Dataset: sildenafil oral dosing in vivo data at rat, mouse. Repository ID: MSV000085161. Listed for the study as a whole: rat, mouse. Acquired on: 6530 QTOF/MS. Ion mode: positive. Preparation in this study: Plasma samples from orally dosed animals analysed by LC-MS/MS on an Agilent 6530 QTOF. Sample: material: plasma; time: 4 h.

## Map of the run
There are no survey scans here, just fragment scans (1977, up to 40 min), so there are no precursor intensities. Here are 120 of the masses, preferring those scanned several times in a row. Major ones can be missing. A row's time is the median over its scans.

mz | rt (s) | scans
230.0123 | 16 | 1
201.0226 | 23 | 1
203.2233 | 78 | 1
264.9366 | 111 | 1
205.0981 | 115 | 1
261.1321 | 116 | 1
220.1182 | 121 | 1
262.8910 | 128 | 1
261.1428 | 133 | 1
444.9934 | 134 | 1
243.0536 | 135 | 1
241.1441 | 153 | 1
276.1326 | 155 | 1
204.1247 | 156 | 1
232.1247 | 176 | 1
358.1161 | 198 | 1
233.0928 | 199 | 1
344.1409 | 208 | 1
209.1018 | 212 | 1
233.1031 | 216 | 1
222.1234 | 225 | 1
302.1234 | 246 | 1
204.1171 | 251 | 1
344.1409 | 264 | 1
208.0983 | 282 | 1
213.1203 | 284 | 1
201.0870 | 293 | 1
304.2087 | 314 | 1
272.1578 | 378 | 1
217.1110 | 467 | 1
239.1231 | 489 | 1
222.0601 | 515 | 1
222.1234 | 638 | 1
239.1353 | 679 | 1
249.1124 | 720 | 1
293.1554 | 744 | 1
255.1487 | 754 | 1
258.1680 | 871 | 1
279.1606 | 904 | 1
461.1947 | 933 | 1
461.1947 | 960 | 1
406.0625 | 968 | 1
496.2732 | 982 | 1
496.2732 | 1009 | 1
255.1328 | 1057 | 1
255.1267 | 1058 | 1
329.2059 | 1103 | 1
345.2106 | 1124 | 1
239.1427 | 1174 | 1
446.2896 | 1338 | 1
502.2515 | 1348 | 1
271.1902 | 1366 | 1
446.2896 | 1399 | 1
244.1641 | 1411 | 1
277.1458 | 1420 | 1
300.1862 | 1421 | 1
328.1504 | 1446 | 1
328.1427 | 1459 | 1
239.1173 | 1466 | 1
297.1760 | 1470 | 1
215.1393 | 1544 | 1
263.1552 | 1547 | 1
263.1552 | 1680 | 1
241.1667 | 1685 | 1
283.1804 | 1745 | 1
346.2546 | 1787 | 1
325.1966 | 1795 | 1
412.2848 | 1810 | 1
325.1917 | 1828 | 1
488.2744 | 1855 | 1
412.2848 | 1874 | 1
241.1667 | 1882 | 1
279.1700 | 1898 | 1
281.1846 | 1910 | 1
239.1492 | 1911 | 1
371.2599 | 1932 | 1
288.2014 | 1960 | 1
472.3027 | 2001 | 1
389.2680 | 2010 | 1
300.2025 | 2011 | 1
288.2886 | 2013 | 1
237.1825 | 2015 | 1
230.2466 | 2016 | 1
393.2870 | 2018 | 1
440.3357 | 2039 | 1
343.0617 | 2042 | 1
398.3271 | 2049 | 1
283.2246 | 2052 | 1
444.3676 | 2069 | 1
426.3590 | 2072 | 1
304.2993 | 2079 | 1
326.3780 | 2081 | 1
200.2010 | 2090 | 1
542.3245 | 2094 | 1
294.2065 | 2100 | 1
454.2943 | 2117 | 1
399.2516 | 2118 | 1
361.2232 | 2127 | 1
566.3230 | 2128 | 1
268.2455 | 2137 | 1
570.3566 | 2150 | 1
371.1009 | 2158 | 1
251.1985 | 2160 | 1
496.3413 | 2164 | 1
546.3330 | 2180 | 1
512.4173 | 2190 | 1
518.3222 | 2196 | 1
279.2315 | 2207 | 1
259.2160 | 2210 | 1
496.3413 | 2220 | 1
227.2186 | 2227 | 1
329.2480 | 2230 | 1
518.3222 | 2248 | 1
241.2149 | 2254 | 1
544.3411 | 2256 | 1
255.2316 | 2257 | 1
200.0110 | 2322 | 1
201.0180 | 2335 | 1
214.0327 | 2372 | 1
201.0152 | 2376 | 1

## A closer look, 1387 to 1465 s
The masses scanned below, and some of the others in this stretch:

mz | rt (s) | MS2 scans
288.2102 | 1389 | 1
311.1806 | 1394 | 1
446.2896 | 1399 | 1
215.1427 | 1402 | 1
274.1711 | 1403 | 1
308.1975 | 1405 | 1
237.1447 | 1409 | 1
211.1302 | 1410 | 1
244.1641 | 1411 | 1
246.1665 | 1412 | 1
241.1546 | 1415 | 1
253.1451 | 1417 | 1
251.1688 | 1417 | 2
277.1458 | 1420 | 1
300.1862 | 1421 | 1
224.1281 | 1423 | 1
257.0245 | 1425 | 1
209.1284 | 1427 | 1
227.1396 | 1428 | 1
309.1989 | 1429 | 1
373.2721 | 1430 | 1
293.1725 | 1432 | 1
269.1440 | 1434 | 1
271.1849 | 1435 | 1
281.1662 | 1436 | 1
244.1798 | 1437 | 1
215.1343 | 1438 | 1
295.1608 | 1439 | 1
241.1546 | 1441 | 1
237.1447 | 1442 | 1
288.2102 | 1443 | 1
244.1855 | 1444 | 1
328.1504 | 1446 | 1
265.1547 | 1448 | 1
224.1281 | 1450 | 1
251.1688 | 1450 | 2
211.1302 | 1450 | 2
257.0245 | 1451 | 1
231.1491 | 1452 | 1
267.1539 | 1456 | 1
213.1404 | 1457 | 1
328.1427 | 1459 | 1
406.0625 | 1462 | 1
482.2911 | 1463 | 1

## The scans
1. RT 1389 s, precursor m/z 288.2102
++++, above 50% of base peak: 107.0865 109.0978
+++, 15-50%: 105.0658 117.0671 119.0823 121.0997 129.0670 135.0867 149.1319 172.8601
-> Fragments with one fitting formula: 107.0865 C8H11+.

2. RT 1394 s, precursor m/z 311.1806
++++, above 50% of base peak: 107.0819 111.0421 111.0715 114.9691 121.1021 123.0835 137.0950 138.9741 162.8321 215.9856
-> Fragments with one fitting formula: 121.1021 C9H13+.

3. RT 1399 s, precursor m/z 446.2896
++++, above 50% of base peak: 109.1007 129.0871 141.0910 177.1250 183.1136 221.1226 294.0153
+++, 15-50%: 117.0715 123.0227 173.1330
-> Fragments with one fitting formula: 173.1330 C13H17+, 109.1007 C8H13+.

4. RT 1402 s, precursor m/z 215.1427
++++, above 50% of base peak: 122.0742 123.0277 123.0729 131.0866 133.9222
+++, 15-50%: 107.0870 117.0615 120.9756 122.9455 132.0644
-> Fragments with one fitting formula: 131.0866 C10H11+.

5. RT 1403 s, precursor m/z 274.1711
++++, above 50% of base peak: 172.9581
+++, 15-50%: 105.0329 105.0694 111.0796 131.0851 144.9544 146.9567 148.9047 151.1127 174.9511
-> Fragments with one fitting formula: 151.1127 C10H15O+.

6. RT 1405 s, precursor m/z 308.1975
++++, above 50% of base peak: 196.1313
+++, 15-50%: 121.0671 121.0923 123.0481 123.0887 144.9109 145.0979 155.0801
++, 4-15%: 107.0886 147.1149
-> Tentative composition C16H26N3O3+. Much of the strong signal is not assigned to this ion.

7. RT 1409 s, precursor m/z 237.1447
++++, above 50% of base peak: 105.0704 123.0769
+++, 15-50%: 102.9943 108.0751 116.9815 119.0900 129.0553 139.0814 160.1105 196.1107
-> No confident match or formula.

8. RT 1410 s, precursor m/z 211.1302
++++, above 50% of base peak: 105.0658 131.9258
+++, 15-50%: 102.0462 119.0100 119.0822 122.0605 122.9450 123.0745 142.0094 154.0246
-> No annotation.

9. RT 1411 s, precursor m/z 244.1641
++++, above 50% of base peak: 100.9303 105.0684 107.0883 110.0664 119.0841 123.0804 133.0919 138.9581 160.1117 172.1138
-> Unassigned.

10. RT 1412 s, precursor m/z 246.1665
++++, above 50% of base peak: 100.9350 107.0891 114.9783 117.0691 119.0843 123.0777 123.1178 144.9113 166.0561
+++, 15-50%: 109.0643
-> Fragments with one fitting formula: 123.1178 C9H15+.

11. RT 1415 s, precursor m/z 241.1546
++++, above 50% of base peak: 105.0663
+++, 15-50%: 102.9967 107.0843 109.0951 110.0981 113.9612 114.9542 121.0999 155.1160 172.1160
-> C12H21N2O3+; most likely C12H20N2O3 as [M+H]+. No structure assigned. Much of the strong signal is not assigned to this ion.

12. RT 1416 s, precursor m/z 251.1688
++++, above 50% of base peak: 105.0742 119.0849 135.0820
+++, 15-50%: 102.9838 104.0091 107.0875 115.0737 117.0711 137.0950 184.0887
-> Not annotated.

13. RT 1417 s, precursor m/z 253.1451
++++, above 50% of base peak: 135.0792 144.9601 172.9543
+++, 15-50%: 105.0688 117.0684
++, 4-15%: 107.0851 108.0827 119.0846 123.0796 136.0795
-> Fragments with one fitting formula: 107.0851 C8H11+.

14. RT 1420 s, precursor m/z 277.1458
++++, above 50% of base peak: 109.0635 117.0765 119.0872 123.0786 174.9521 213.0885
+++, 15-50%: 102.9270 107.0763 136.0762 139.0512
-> Not annotated.

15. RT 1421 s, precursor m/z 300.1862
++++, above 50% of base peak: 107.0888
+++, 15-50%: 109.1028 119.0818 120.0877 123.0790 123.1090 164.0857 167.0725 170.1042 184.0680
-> Not annotated.

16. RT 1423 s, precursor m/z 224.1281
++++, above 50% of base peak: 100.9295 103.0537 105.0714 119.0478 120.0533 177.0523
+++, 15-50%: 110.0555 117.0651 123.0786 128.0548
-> The ion is C12H18NO3+. Much of the strong signal is not assigned to this ion.

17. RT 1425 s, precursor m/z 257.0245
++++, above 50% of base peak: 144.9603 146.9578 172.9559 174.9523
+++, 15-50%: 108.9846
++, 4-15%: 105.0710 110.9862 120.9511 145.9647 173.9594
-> Likely inorganic or metal-containing ion.

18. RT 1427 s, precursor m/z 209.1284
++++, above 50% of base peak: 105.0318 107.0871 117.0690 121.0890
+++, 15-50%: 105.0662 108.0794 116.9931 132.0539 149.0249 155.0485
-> Tentative composition C11H17N2O2+. Much of the strong signal is not assigned to this ion.

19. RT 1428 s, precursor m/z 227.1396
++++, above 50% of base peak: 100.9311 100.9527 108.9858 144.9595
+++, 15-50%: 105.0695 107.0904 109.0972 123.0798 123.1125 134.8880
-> Tentative composition C11H19N2O3+. This ion alone may not settle the call. Much of the strong signal is not assigned to this ion.

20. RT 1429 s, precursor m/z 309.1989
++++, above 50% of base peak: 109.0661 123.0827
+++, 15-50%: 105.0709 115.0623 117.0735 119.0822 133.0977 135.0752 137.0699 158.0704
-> Fragments with one fitting formula: 109.0661 C7H9O+, 105.0709 C8H9+.

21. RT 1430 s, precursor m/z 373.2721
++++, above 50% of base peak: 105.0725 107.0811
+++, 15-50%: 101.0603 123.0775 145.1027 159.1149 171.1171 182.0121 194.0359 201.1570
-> Tentative composition C24H37O3+. A better scan would help confirm this. Much of the strong signal is not assigned to this ion.

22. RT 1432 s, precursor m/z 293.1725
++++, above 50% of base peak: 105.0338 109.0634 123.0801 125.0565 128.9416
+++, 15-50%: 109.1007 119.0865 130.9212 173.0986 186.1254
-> No confident match or formula.

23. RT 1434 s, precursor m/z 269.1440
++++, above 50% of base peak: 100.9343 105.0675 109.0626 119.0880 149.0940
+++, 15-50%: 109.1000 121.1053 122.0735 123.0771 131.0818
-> Unassigned.

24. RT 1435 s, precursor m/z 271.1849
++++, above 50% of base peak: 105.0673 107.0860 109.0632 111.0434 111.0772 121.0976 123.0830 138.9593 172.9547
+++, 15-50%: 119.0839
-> Fragments with one fitting formula: 107.0860 C8H11+.

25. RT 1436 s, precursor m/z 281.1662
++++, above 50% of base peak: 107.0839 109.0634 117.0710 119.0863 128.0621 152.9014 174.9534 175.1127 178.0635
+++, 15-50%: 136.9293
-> Fragments with one fitting formula: 119.0863 C9H11+, 117.0710 C9H9+.

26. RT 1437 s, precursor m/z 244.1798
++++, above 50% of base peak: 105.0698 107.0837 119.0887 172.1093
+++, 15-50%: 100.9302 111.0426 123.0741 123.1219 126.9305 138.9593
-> Fragments with one fitting formula: 105.0698 C8H9+.

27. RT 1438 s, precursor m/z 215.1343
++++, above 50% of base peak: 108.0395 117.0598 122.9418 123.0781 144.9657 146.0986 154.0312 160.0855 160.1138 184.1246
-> Not annotated.

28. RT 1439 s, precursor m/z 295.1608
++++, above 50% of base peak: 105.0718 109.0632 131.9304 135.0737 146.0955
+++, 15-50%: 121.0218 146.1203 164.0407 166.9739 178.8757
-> Unassigned.

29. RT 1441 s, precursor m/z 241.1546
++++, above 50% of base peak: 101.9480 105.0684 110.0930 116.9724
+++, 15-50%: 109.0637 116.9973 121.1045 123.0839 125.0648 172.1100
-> Tentative composition C12H21N2O3+. Much of the strong signal is not assigned to this ion.

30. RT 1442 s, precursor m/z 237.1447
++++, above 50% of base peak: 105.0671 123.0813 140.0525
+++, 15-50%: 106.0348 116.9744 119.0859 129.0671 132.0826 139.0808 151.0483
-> No confident match or formula.

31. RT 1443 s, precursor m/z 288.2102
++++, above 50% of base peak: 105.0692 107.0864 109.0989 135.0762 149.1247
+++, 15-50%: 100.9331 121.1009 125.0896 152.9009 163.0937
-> No annotation.

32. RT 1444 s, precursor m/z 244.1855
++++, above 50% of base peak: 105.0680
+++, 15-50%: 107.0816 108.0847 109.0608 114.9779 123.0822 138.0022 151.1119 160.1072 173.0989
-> Unassigned.

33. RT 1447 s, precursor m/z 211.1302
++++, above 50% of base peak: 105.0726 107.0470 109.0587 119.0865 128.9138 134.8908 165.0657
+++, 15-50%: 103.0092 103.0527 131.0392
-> Not annotated.

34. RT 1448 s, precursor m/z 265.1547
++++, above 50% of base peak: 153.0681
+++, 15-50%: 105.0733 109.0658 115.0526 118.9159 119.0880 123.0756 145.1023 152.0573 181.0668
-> Tentative composition C14H21N2O3+. This ion alone may not settle the call. Much of the strong signal is not assigned to this ion.

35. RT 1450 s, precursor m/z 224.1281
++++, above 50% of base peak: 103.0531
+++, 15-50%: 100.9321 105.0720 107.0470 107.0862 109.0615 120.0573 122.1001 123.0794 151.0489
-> The ion is C12H18NO3+. Much of the strong signal is not assigned to this ion.

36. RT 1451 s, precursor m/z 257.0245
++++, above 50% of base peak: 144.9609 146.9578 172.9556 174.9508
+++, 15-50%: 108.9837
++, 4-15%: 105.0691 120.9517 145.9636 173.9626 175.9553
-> Likely inorganic or metal-containing ion.

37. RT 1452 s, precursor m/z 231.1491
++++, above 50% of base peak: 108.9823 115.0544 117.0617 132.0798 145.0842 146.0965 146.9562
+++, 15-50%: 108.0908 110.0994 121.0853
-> Tentative composition C14H19N2O+. Much of the strong signal is not assigned to this ion.

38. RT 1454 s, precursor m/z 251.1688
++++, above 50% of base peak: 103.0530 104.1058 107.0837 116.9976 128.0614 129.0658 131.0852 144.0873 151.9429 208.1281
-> Fragments with one fitting formula: 104.1058 C5H14NO+.

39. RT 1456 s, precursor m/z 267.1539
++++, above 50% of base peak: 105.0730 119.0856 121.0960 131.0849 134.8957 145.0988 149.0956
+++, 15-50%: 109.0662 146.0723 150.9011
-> Neutral losses: C6H10O4 to 121.0960. Fragments with one fitting formula: 121.0960 C4H13N2O2+, 119.0856 C9H11+.

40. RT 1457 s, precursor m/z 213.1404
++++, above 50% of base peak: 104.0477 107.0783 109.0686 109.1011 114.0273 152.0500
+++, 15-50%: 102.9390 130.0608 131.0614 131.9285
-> Fragments with one fitting formula: 109.1011 C8H13+.

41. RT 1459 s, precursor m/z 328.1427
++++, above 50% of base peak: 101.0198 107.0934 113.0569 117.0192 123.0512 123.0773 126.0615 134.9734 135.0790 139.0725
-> Unassigned.

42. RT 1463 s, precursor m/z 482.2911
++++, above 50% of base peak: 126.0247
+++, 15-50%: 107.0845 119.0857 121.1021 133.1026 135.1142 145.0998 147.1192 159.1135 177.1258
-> Tentative composition C26H44NO5S+. This ion alone may not settle the call.

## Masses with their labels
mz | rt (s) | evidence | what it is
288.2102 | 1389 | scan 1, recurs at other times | unassigned (perhaps background, or a peak's tail)
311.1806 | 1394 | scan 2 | unassigned
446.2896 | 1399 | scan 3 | unassigned
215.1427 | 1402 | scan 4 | unassigned
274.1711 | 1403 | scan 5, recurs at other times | unassigned (perhaps background, or a peak's tail)
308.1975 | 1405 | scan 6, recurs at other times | tentatively C16H26N3O3+ (the spectrum may be mixed) (perhaps background, or a peak's tail)
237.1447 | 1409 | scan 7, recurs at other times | unassigned (perhaps background, or a peak's tail)
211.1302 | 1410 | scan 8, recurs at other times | unassigned (perhaps background, or a peak's tail)
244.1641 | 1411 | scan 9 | unassigned
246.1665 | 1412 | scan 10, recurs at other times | unassigned (perhaps background, or a peak's tail)
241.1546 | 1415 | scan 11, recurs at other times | probably C12H20N2O3 [M+H]+ (the spectrum may be mixed) (perhaps background, or a peak's tail)
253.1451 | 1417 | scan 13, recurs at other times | unassigned (perhaps background, or a peak's tail)
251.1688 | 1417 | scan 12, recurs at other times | unassigned (perhaps background, or a peak's tail)
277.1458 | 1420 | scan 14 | unassigned
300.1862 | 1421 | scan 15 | unassigned
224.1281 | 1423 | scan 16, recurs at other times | probably C12H18NO3+ (the spectrum may be mixed) (perhaps background, or a peak's tail)
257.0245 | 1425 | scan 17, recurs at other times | probably an inorganic or metal-containing ion (perhaps background, or a peak's tail)
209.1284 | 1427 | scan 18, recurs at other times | tentatively C11H17N2O2+ (the spectrum may be mixed) (perhaps background, or a peak's tail)
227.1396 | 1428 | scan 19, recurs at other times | tentatively C11H19N2O3+ (the spectrum may be mixed) (perhaps background, or a peak's tail)
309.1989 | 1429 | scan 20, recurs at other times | unassigned (perhaps background, or a peak's tail)
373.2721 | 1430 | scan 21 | tentatively C24H37O3+ (the spectrum may be mixed)
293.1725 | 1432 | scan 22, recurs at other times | unassigned (perhaps background, or a peak's tail)
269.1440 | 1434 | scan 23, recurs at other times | unassigned (perhaps background, or a peak's tail)
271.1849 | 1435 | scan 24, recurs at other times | unassigned (perhaps background, or a peak's tail)
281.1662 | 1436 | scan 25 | unassigned
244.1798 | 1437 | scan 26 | unassigned
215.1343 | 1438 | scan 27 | unassigned
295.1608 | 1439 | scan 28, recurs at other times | unassigned (perhaps background, or a peak's tail)
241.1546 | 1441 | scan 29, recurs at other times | tentatively C12H21N2O3+ (the spectrum may be mixed) (perhaps background, or a peak's tail)
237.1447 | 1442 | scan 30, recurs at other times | unassigned (perhaps background, or a peak's tail)
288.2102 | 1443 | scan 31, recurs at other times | unassigned (perhaps background, or a peak's tail)
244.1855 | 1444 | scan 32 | unassigned
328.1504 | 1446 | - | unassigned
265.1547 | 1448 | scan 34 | tentatively C14H21N2O3+ (the spectrum may be mixed)
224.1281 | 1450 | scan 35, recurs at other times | probably C12H18NO3+ (the spectrum may be mixed) (perhaps background, or a peak's tail)
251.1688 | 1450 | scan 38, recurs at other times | unassigned (perhaps background, or a peak's tail)
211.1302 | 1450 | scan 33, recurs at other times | unassigned (perhaps background, or a peak's tail)
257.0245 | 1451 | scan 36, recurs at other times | probably an inorganic or metal-containing ion (perhaps background, or a peak's tail)
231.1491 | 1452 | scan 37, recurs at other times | tentatively C14H19N2O+ (the spectrum may be mixed) (perhaps background, or a peak's tail)
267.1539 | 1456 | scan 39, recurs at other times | unassigned (perhaps background, or a peak's tail)
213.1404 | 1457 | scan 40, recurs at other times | unassigned (perhaps background, or a peak's tail)
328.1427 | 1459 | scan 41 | unassigned
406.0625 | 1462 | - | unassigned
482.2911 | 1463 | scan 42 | tentatively C26H44NO5S+